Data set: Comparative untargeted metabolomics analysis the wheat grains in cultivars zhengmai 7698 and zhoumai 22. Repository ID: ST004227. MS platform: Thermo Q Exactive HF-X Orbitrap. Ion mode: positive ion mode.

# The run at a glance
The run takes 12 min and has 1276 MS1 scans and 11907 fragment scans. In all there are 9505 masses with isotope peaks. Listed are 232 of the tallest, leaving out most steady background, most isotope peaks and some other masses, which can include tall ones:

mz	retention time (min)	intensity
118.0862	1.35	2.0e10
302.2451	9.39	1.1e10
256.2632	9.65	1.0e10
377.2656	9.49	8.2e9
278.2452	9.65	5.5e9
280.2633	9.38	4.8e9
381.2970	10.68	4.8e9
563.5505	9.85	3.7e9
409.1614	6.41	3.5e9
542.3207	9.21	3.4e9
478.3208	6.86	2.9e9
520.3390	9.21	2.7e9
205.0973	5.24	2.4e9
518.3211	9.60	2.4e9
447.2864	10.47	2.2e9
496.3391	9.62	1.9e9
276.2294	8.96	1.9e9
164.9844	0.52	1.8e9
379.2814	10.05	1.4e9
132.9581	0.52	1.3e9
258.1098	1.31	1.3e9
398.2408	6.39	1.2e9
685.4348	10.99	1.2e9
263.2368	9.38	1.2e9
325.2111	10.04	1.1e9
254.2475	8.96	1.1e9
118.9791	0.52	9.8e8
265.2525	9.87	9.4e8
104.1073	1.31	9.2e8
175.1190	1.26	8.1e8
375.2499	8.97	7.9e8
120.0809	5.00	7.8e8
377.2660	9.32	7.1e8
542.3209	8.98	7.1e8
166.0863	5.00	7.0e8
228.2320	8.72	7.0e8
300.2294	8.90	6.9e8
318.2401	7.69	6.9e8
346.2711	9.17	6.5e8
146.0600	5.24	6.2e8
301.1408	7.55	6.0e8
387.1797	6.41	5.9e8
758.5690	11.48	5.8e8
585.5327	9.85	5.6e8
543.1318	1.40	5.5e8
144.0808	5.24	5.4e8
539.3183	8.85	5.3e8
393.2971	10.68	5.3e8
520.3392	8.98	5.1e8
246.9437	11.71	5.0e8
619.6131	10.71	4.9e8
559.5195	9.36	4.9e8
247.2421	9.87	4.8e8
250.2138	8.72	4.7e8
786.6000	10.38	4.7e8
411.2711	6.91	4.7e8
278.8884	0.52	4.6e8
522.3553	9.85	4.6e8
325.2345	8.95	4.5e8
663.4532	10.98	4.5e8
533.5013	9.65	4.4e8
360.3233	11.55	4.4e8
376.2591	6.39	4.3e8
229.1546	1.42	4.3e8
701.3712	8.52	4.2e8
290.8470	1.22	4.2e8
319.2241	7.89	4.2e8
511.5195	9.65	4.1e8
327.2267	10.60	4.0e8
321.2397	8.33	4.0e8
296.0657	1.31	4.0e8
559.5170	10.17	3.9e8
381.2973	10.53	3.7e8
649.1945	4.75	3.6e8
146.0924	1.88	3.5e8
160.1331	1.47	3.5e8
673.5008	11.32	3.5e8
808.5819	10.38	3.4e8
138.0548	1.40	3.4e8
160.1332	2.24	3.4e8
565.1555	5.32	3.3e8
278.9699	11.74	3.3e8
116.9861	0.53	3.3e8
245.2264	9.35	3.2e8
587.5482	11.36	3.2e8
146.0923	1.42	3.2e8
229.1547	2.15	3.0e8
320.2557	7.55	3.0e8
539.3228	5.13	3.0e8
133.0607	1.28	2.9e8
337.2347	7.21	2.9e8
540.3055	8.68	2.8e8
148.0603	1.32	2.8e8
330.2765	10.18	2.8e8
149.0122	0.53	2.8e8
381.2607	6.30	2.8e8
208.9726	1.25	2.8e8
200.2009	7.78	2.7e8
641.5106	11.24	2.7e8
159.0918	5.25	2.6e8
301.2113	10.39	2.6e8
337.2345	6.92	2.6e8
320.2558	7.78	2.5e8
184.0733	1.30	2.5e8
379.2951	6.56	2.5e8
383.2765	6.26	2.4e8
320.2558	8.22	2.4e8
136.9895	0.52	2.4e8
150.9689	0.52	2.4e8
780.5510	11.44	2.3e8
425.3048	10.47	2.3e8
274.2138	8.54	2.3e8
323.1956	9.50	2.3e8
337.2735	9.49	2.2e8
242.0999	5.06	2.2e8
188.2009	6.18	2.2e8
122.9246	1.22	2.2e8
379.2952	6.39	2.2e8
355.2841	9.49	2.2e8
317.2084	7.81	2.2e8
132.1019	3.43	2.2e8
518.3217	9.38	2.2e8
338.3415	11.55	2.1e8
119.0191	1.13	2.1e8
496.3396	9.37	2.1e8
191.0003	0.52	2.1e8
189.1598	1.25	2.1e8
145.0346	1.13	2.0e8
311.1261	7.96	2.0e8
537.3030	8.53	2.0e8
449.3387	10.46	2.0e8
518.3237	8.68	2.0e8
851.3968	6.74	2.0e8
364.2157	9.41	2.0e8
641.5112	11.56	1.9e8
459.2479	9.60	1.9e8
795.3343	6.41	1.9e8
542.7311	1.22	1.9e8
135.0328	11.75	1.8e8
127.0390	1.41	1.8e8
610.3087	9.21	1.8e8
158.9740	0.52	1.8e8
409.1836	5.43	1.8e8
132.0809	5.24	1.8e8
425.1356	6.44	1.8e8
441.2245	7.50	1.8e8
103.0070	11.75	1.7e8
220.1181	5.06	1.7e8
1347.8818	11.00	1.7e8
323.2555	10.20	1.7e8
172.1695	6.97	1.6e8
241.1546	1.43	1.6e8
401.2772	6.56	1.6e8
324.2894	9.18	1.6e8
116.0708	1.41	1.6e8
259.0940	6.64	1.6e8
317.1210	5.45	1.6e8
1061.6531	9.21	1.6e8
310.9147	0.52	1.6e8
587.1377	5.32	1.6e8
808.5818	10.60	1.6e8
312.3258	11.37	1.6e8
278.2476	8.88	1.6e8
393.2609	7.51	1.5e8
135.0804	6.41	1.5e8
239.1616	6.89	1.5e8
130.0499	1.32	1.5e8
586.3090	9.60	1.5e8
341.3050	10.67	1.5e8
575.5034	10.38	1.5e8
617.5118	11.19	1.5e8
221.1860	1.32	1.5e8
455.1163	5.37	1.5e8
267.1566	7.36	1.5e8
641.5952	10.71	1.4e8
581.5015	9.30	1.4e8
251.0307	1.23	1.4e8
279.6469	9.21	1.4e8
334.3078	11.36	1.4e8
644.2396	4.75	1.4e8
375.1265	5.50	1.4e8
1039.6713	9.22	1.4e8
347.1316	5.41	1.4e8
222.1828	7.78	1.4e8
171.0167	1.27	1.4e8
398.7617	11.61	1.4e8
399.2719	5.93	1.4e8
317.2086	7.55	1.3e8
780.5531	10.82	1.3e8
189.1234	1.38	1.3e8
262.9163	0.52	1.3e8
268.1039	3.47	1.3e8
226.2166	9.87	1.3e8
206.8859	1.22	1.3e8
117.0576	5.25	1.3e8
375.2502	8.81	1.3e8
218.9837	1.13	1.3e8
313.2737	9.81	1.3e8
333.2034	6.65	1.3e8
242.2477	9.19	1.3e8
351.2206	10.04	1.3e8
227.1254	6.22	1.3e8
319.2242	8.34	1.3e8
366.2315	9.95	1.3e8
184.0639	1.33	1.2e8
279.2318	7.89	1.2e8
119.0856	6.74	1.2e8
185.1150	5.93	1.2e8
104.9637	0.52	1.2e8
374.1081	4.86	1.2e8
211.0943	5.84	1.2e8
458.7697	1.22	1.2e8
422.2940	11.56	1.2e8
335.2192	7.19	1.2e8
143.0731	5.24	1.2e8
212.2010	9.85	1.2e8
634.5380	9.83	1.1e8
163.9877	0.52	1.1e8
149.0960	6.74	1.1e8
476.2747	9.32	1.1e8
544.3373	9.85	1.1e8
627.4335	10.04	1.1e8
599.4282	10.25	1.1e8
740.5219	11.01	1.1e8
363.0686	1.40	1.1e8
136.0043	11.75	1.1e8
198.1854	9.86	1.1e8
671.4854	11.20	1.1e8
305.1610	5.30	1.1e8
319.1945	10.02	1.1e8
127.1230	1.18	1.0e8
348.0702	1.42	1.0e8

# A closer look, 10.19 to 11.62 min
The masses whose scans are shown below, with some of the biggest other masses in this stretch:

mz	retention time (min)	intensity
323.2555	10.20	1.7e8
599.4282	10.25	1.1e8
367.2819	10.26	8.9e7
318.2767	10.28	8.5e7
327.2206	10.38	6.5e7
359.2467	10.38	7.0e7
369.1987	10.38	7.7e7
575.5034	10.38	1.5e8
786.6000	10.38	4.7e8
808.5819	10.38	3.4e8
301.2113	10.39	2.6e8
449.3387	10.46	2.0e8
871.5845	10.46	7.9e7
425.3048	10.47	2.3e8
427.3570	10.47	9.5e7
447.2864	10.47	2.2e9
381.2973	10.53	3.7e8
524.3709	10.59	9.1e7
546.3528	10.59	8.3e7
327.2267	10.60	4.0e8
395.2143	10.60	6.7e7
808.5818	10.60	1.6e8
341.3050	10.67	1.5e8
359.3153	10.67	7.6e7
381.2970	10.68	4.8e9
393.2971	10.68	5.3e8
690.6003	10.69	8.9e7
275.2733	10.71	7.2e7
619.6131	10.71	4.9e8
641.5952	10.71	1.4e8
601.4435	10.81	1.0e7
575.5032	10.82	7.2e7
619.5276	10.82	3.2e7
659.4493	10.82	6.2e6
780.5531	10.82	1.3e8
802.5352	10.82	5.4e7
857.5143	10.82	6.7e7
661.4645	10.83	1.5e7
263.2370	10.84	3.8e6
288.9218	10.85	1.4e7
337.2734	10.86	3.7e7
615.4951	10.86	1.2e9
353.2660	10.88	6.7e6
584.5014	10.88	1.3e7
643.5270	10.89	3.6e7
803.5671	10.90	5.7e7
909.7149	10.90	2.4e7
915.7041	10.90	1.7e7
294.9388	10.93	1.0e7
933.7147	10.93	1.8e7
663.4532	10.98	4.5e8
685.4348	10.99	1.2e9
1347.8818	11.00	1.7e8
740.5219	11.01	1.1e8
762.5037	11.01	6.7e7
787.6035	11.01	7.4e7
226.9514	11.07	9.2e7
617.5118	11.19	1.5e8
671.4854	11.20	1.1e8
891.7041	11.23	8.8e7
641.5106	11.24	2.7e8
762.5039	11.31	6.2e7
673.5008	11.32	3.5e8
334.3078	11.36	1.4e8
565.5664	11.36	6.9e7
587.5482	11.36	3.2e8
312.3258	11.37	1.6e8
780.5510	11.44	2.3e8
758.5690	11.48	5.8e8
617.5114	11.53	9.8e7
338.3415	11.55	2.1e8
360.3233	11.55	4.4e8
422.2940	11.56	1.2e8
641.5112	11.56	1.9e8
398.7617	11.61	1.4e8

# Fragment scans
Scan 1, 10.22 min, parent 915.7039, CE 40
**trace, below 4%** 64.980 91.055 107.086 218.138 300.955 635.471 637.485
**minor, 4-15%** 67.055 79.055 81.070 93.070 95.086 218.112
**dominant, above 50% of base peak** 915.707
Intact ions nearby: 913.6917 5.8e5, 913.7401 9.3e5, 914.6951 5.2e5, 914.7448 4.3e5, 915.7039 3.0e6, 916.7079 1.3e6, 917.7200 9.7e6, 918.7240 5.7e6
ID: Best ion formula, uncertain: C57H96NaO7+. A better scan would help confirm this. Estimated probability 0.80.
Peak formulas, by exact mass: 915.707 precursor; 635.471 C41H63O5+; 107.086 C8H11+; 95.086 C7H11+; 93.070 C7H9+; 91.055 C7H7+; 81.070 C6H9+; 79.055 C6H7+; 67.055 C5H7+

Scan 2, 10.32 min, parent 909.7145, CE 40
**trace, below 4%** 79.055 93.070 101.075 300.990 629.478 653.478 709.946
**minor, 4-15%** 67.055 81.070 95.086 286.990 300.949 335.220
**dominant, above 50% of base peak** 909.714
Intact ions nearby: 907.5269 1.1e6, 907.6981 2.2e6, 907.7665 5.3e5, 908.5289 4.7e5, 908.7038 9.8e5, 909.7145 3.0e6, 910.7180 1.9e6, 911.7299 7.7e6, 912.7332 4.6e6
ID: Best ion formula, uncertain: C55H98NaO8+.
Peak formulas, by exact mass: 909.714 precursor; 653.478 C39H66NaO6+; 335.220 C18H32NaO4+; 95.086 C7H11+; 93.070 C7H9+; 81.070 C6H9+; 79.055 C6H7+; 67.055 C5H7+

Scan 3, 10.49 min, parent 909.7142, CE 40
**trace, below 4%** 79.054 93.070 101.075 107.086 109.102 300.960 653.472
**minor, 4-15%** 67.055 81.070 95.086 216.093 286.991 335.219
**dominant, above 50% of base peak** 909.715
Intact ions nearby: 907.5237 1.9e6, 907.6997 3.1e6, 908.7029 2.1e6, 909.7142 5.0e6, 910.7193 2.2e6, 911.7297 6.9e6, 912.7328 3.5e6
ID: Best ion formula, uncertain: C55H98NaO8+.
Peak formulas, by exact mass: 909.715 precursor; 335.219 C18H32NaO4+; 216.093 C17H12+•; 109.102 C8H13+; 107.086 C8H11+; 95.086 C7H11+; 93.070 C7H9+; 81.070 C6H9+; 79.054 C6H7+; 67.055 C5H7+

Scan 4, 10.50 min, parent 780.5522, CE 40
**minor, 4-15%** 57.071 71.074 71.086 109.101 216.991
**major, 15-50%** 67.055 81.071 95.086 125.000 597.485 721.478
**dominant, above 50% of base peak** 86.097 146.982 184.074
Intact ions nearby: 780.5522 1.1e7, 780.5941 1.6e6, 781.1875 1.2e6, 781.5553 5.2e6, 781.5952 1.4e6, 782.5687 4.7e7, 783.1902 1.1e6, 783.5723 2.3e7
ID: Tentatively the lipid PC 36:5 (C44H78NO8P, [M+H]+). Estimated probability 0.67.
Peak formulas, by exact mass: 597.485 C32H70O7P+; 216.991 C7H6O6P+; 184.074 C5H15NO4P+; 125.000 C2H6O4P+; 109.101 C8H13+; 95.086 C7H11+; 86.097 C5H12N+; 81.071 C6H9+; 71.086 C5H11+; 67.055 C5H7+; 57.071 C4H9+

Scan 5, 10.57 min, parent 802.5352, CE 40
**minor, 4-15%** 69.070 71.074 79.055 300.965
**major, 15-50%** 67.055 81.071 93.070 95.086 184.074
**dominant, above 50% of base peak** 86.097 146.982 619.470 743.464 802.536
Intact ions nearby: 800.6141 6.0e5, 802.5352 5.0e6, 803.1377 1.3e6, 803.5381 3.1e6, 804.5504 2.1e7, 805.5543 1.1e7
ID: Appears at about the same time as scan 4, and together they fit one molecule, C44H78NO8P, as [M+H]+ there and [M+Na]+ here. [M+Na]+ of PC 36:5, C44H78NO8P. Estimated probability 0.91.
Peak formulas, by exact mass: 802.536 precursor; 743.464 C41H69NaO8P+ loss of C3H9N; 146.982 C2H5NaO4P+; 95.086 C7H11+; 93.070 C7H9+; 86.097 C5H12N+; 81.071 C6H9+; 79.055 C6H7+; 69.070 C5H9+; 67.055 C5H7+

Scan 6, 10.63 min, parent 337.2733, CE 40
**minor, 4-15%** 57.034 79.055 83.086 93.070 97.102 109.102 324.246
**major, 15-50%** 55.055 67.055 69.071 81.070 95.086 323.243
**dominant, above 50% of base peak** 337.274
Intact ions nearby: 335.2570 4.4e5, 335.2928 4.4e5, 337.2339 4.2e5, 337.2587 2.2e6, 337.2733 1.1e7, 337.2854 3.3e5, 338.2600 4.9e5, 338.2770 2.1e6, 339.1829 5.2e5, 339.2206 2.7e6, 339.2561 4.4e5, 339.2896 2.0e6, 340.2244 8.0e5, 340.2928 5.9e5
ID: The ion is C21H37O3+. Estimated probability 1.00.
Peak formulas, by exact mass: 337.274 precursor; 109.102 C8H13+; 97.102 C7H13+; 95.086 C7H11+; 93.070 C7H9+; 83.086 C6H11+; 81.070 C6H9+; 79.055 C6H7+; 69.071 C5H9+; 67.055 C5H7+; 57.034 C3H5O+; 55.055 C4H7+

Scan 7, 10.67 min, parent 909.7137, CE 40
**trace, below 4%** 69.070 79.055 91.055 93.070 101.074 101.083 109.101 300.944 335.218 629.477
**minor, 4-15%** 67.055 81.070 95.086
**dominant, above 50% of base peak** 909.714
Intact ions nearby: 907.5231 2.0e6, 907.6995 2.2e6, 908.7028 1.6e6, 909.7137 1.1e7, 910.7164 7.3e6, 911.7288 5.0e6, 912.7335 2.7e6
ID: Best ion formula, uncertain: C55H98NaO8+.
Peak formulas, by exact mass: 909.714 precursor; 109.101 C8H13+; 95.086 C7H11+; 93.070 C7H9+; 91.055 C7H7+; 81.070 C6H9+; 79.055 C6H7+; 69.070 C5H9+; 67.055 C5H7+

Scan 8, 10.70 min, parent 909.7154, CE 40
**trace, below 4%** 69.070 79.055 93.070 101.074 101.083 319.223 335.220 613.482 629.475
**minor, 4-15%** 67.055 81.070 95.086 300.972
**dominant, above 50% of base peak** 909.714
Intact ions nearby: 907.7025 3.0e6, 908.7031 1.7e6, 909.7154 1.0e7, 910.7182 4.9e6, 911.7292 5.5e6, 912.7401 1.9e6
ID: Best ion formula, uncertain: C55H98NaO8+.
Peak formulas, by exact mass: 909.714 precursor; 629.475 C37H66NaO6+; 335.220 C18H32NaO4+; 95.086 C7H11+; 93.070 C7H9+; 81.070 C6H9+; 79.055 C6H7+; 69.070 C5H9+; 67.055 C5H7+

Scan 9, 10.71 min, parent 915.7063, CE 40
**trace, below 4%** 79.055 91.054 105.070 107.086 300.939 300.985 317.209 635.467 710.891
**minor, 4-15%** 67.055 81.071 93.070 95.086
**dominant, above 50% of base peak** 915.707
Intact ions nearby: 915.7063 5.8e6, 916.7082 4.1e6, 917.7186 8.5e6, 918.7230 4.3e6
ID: Likely formula C57H96O7 ([M+Na]+, ion C57H96NaO7+). Estimated probability 0.78.
Peak formulas, by exact mass: 915.707 precursor; 317.209 C18H30NaO3+; 107.086 C8H11+; 105.070 C8H9+; 95.086 C7H11+; 93.070 C7H9+; 91.054 C7H7+; 81.071 C6H9+; 79.055 C6H7+; 67.055 C5H7+

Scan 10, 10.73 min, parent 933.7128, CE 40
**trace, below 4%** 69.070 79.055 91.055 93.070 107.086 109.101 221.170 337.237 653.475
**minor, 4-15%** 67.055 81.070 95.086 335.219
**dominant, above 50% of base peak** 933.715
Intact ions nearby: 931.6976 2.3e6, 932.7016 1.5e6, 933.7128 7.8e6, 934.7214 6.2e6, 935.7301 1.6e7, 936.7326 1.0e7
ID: Best ion formula, uncertain: C57H98NaO8+.
Peak formulas, by exact mass: 933.715 precursor; 653.475 C39H66NaO6+; 337.237 C18H34NaO4+; 335.219 C18H32NaO4+; 109.101 C8H13+; 107.086 C8H11+; 95.086 C7H11+; 93.070 C7H9+; 91.055 C7H7+; 81.070 C6H9+; 79.055 C6H7+; 69.070 C5H9+; 67.055 C5H7+

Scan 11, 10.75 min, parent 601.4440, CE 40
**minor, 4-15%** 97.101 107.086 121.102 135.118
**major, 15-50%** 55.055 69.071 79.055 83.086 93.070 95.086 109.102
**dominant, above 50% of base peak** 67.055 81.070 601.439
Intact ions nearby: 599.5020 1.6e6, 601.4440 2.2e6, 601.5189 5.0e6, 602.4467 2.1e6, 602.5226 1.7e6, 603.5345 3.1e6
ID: Fragments with one fitting formula: 135.118 C10H15+, 121.102 C9H13+, 109.102 C8H13+, 107.086 C8H11+, 97.101 C7H13+, 95.086 C7H11+, 93.070 C7H9+, 83.086 C6H11+, 81.070 C6H9+, 79.055 C6H7+, 69.071 C5H9+, 67.055 C5H7+, 55.055 C4H7+. The spectrum may be mixed.

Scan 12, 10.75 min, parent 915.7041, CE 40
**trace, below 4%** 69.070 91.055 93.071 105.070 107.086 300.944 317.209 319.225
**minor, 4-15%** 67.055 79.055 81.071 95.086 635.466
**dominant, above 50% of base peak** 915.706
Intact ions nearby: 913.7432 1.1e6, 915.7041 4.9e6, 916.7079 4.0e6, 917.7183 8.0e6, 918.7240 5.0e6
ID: Likely formula C57H96O7 ([M+Na]+, ion C57H96NaO7+). Estimated probability 0.81.
Peak formulas, by exact mass: 915.706 precursor; 635.466 C39H64NaO5+; 319.225 C18H32NaO3+; 317.209 C18H30NaO3+; 107.086 C8H11+; 105.070 C8H9+; 95.086 C7H11+; 93.071 C7H9+; 91.055 C7H7+; 81.071 C6H9+; 79.055 C6H7+; 69.070 C5H9+; 67.055 C5H7+

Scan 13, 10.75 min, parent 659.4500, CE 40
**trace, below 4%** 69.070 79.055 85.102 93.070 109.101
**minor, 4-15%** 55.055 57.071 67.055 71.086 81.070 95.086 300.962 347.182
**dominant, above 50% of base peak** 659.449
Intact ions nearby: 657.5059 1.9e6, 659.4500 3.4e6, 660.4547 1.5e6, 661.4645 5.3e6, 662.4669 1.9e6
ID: Best ion formula, uncertain: C37H64NaO8+. Estimated probability 0.56.
Peak formulas, by exact mass: 659.449 precursor; 109.101 C8H13+; 95.086 C7H11+; 93.070 C7H9+; 85.102 C6H13+; 81.070 C6H9+; 79.055 C6H7+; 71.086 C5H11+; 69.070 C5H9+; 67.055 C5H7+; 57.071 C4H9+; 55.055 C4H7+

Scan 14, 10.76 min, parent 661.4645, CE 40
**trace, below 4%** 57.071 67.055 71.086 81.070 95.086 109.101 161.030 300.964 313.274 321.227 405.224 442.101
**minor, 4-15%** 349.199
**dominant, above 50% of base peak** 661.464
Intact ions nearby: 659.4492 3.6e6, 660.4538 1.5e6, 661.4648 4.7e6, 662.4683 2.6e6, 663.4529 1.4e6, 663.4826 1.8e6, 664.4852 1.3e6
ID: Likely formula C37H66O8 ([M+Na]+, ion C37H66NaO8+). Estimated probability 0.95. Class: Fatty Acyls.
Ranked candidates for C37H66O8 [M+Na]+: CCCCCCCCCCCCCCCC(=O)OCC(O)COC(=O)CC=CCC1C(O)CC(O)C1C=CC(O)CCCCC (0.07); CCCCCC(O)C=CC1C(O)CC(O)C1CC=CCC(=O)OCC(O)COC(=O)CCCCCCCCCCCCC(C)C (0.06); not listed (0.87)
Peak formulas, by exact mass: 661.464 precursor; 349.199 C18H30NaO5+; 321.227 C16H33O6+; 313.274 C19H37O3+; 109.101 C8H13+; 95.086 C7H11+; 81.070 C6H9+; 71.086 C5H11+; 67.055 C5H7+; 57.071 C4H9+

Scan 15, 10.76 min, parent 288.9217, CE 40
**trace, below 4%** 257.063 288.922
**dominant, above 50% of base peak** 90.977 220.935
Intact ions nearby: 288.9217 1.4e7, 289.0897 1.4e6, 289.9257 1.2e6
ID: Reads as inorganic or metal-containing ion. A better scan would help confirm this. Estimated probability 0.78.

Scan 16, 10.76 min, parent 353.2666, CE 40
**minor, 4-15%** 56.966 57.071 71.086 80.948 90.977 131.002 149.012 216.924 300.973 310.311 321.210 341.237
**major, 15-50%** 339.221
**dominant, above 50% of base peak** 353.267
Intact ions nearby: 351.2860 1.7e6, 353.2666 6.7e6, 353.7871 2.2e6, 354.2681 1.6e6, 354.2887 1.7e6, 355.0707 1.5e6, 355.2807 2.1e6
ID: Best ion formula, uncertain: C19H38NaO4+.

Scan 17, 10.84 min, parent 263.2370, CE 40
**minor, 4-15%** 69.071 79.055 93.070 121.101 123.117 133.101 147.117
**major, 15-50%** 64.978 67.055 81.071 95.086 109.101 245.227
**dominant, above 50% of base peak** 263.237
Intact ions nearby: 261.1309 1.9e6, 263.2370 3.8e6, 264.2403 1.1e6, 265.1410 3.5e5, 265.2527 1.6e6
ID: The ion is C18H31O+. Estimated probability 1.00. Class: Fatty Acyls.
Peak formulas, by exact mass: 263.237 precursor; 245.227 C18H29+ loss of H2O; 147.117 C11H15+; 133.101 C10H13+; 123.117 C9H15+; 121.101 C9H13+; 109.101 C8H13+; 95.086 C7H11+; 93.070 C7H9+; 81.071 C6H9+; 79.055 C6H7+; 69.071 C5H9+; 67.055 C5H7+

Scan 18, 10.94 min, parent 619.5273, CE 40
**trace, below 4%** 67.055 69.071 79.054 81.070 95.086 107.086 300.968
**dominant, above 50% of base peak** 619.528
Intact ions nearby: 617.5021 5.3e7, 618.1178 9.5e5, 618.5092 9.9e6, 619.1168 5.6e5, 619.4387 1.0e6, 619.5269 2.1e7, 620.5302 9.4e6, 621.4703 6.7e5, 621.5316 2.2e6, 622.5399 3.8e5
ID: Best ion formula, uncertain: C39H71O5+. A better scan would help confirm this. Estimated probability 0.80.
Peak formulas, by exact mass: 619.528 precursor; 107.086 C8H11+; 95.086 C7H11+; 81.070 C6H9+; 79.054 C6H7+; 69.071 C5H9+; 67.055 C5H7+

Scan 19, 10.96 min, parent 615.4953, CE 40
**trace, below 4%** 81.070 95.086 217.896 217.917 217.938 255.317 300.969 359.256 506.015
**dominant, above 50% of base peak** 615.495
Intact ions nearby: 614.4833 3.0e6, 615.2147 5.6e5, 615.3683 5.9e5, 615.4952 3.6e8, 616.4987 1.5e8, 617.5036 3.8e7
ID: The ion is C37H68NaO5+. A better scan would help confirm this.

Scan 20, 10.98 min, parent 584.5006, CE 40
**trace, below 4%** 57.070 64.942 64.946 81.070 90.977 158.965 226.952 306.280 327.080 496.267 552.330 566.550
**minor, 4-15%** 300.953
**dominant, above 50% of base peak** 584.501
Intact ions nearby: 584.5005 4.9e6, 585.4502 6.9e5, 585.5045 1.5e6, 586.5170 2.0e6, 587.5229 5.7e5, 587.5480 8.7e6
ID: Reads as inorganic or metal-containing ion. Estimated probability 0.80.

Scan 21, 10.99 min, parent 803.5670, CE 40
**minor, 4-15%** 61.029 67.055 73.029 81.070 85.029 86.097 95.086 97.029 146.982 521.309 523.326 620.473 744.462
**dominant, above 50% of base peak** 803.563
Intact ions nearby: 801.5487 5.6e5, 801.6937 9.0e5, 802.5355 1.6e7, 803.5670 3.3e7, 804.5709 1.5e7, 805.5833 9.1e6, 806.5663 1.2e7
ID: Fragments with one fitting formula: 97.029 C5H5O2+, 95.086 C7H11+, 86.097 C5H12N+, 85.029 C4H5O2+, 81.070 C6H9+, 73.029 C3H5O2+, 67.055 C5H7+, 61.029 C2H5O2+.

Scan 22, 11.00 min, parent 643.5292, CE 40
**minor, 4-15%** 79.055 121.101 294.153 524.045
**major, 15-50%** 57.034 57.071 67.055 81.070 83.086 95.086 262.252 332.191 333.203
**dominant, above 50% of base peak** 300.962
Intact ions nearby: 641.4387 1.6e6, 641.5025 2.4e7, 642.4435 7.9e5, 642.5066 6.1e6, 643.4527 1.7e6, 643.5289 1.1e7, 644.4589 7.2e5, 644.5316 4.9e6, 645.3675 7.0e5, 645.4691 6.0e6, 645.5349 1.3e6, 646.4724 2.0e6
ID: Best ion formula, uncertain: C41H71O5+.

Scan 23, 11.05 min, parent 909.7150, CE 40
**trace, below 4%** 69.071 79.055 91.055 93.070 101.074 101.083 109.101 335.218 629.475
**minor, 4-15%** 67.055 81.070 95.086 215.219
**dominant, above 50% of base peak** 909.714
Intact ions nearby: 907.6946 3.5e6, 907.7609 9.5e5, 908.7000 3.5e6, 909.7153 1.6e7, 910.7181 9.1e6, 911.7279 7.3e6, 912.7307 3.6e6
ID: Best ion formula, uncertain: C55H98NaO8+.
Peak formulas, by exact mass: 909.714 precursor; 629.475 C37H66NaO6+; 109.101 C8H13+; 95.086 C7H11+; 93.070 C7H9+; 91.055 C7H7+; 81.070 C6H9+; 79.055 C6H7+; 69.071 C5H9+; 67.055 C5H7+

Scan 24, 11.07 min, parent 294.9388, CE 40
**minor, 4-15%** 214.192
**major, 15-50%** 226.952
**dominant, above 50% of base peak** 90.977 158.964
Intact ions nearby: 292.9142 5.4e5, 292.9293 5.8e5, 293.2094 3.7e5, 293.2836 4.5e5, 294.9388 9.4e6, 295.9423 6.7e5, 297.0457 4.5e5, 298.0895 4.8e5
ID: Reads as salt cluster ion. Estimated probability 0.80.

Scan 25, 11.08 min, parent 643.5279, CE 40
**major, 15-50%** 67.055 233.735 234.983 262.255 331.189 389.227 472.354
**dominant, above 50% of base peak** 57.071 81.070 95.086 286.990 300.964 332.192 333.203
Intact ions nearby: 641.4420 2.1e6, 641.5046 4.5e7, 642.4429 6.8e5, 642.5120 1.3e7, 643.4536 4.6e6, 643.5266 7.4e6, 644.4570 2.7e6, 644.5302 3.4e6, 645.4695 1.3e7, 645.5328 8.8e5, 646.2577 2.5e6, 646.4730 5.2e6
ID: The ion is C39H72NaO5+. Estimated probability 0.96. Class: Glycerolipids. A better scan would help confirm this.
Peak formulas, by exact mass: 472.354 C28H49NaO4+•; 333.203 C18H30NaO4+; 331.189 C18H28NaO4+; 95.086 C7H11+; 81.070 C6H9+; 67.055 C5H7+; 57.071 C4H9+

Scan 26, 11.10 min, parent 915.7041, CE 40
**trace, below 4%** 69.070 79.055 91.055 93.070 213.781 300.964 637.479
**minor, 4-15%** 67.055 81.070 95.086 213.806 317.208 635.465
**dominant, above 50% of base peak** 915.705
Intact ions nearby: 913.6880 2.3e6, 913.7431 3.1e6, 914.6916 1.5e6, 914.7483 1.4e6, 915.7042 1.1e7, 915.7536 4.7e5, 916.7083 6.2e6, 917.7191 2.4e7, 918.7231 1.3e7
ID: Likely formula C57H96O7 ([M+Na]+, ion C57H96NaO7+). Estimated probability 0.79.
Peak formulas, by exact mass: 915.705 precursor; 635.465 C39H64NaO5+; 317.208 C18H30NaO3+; 95.086 C7H11+; 93.070 C7H9+; 91.055 C7H7+; 81.070 C6H9+; 79.055 C6H7+; 69.070 C5H9+; 67.055 C5H7+

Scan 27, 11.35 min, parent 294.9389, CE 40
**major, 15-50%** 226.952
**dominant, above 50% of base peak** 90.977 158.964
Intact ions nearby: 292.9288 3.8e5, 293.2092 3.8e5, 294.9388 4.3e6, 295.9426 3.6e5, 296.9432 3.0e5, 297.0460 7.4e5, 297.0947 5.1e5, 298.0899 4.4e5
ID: Reads as salt cluster ion. Estimated probability 0.80.

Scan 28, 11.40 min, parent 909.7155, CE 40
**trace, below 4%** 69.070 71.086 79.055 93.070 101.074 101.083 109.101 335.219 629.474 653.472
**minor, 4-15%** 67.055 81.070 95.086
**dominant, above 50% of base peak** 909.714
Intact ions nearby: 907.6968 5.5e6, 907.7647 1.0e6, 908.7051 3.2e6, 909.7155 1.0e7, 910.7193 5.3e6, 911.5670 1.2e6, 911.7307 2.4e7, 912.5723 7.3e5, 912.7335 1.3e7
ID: Best ion formula, uncertain: C55H98NaO8+.
Peak formulas, by exact mass: 909.714 precursor; 629.474 C37H66NaO6+; 109.101 C8H13+; 95.086 C7H11+; 93.070 C7H9+; 81.070 C6H9+; 79.055 C6H7+; 71.086 C5H11+; 69.070 C5H9+; 67.055 C5H7+

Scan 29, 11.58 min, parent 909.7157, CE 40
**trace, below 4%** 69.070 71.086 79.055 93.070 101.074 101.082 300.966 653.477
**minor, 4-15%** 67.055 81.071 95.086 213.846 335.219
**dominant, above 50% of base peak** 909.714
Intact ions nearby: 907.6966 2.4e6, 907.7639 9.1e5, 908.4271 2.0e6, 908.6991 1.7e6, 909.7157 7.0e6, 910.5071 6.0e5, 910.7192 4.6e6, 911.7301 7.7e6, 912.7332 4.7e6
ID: Fragments with one fitting formula: 101.082 C3H9N4+, 95.086 C7H11+, 93.070 C7H9+, 81.071 C6H9+, 79.055 C6H7+, 71.086 C5H11+, 69.070 C5H9+, 67.055 C5H7+.

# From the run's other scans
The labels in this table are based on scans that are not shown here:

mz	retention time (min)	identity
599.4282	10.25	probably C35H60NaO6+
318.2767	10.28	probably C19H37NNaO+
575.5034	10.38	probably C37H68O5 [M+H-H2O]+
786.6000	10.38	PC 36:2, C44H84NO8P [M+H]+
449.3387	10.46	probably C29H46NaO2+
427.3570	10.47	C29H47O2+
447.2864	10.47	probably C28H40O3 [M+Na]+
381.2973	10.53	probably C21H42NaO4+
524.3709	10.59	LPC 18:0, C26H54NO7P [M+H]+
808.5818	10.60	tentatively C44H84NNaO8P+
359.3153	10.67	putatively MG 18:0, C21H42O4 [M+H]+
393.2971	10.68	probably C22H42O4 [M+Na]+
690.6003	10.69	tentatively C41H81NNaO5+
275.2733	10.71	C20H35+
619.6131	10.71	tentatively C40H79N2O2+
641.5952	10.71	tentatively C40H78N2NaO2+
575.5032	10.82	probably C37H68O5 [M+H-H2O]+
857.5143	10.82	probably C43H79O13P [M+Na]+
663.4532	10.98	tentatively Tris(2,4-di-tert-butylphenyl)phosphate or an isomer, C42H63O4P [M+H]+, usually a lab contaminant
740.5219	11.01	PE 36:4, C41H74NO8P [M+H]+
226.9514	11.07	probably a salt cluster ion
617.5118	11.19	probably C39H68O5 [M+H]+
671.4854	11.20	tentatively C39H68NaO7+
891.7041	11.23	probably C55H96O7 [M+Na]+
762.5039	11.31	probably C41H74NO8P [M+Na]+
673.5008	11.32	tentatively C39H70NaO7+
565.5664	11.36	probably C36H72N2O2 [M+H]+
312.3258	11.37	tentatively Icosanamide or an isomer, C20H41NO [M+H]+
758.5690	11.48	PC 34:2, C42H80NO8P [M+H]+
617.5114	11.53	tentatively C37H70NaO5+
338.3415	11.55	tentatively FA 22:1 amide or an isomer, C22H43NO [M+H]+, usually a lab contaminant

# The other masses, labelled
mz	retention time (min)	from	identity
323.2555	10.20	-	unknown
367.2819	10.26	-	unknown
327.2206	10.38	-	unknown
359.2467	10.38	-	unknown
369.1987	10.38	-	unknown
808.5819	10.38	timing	probably [M+Na]+ of the molecule that gives 786.6000 (PC 36:2)
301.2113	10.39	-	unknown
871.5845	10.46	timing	probably [2M+Na]+ of the molecule that gives 447.2864 (C28H40O3)
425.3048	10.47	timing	probably [M+H]+ of the molecule that gives 447.2864 (C28H40O3)
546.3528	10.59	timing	probably [M+Na]+ of the molecule that gives 524.3709 (LPC 18:0)
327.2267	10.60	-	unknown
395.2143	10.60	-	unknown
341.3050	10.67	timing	probably [M+H-H2O]+ of the molecule that gives 359.3153 (putatively MG 18:0)
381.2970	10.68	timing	probably [M+Na]+ of the molecule that gives 359.3153 (putatively MG 18:0)
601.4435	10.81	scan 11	unknown
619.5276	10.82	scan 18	tentatively C39H71O5+
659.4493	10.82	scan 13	tentatively C37H64NaO8+
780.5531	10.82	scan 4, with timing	probably [M+H]+ of the molecule that gives 802.5352 (PC 36:5)
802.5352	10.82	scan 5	PC 36:5, C44H78NO8P [M+Na]+
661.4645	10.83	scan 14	probably C37H66O8 [M+Na]+
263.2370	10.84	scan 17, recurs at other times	C18H31O+ (perhaps background, or a peak's tail)
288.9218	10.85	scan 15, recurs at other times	probably an inorganic or metal-containing ion (perhaps background, or a peak's tail)
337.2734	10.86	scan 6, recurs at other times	C21H37O3+ (perhaps background, or a peak's tail)
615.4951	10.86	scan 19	probably C37H68NaO5+
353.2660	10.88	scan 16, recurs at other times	tentatively C19H38NaO4+ (perhaps background, or a peak's tail)
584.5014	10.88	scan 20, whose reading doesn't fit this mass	unknown
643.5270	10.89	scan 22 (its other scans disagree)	tentatively C41H71O5+
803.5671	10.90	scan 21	unknown
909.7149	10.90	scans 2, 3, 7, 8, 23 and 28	tentatively C55H98NaO8+
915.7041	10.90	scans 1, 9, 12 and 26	probably C57H96O7 [M+Na]+
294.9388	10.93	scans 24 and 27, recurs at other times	probably a salt cluster ion (perhaps background, or a peak's tail)
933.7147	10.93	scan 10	tentatively C57H98NaO8+
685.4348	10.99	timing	probably [M+Na]+ of the molecule that gives 663.4532 (tentatively Tris(2,4-di-tert-butylphenyl)phosphate or an isomer), usually a lab contaminant
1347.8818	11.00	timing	probably [2M+Na]+ of the molecule that gives 663.4532 (tentatively Tris(2,4-di-tert-butylphenyl)phosphate or an isomer), usually a lab contaminant
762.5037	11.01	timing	probably [M+Na]+ of the molecule that gives 740.5219 (PE 36:4)
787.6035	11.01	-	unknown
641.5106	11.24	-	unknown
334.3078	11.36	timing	probably [M+Na]+ of the molecule that gives 312.3258 (tentatively Icosanamide or an isomer)
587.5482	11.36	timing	probably [M+Na]+ of the molecule that gives 565.5664 (C36H72N2O2)
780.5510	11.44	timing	probably [M+Na]+ of the molecule that gives 758.5690 (PC 34:2)
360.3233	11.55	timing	probably [M+Na]+ of the molecule that gives 338.3415 (tentatively FA 22:1 amide or an isomer), usually a lab contaminant
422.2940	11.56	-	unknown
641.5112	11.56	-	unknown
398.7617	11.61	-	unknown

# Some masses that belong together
- At 10.38 min, 2 masses probably come from one molecule, PC 36:2 (C44H84NO8P): 786.6000 [M+H]+ and 808.5819 [M+Na]+.
- At 10.47 min, 3 masses probably come from one molecule, C28H40O3: 447.2864 [M+Na]+, 425.3048 [M+H]+ and 871.5845 [2M+Na]+.
- At 10.59 min, 2 masses probably come from one molecule, LPC 18:0 (C26H54NO7P): 524.3709 [M+H]+ and 546.3528 [M+Na]+.
- At 10.67 min, 3 masses probably come from one molecule, putatively MG 18:0 (C21H42O4): 359.3153 [M+H]+, 381.2970 [M+Na]+ and 341.3050 [M+H-H2O]+.
- At 10.82 min, 2 masses probably come from one molecule, PC 36:5 (C44H78NO8P): 802.5352 [M+Na]+ and 780.5531 [M+H]+.
- At 10.98 min, 3 masses probably come from one molecule, tentatively Tris(2,4-di-tert-butylphenyl)phosphate or an isomer (C42H63O4P), usually a lab contaminant: 663.4532 [M+H]+, 685.4348 [M+Na]+ and 1347.8818 [2M+Na]+.
- At 11.01 min, 2 masses probably come from one molecule, PE 36:4 (C41H74NO8P): 740.5219 [M+H]+ and 762.5037 [M+Na]+.
- At 11.36 min, 2 masses probably come from one molecule, C36H72N2O2: 565.5664 [M+H]+ and 587.5482 [M+Na]+.
- At 11.37 min, 2 masses probably come from one molecule, tentatively Icosanamide or an isomer (C20H41NO): 312.3258 [M+H]+ and 334.3078 [M+Na]+.
- At 11.48 min, 2 masses probably come from one molecule, PC 34:2 (C42H80NO8P): 758.5690 [M+H]+ and 780.5510 [M+Na]+.
- At 11.55 min, 2 masses probably come from one molecule, tentatively FA 22:1 amide or an isomer (C22H43NO), usually a lab contaminant: 338.3415 [M+H]+ and 360.3233 [M+Na]+.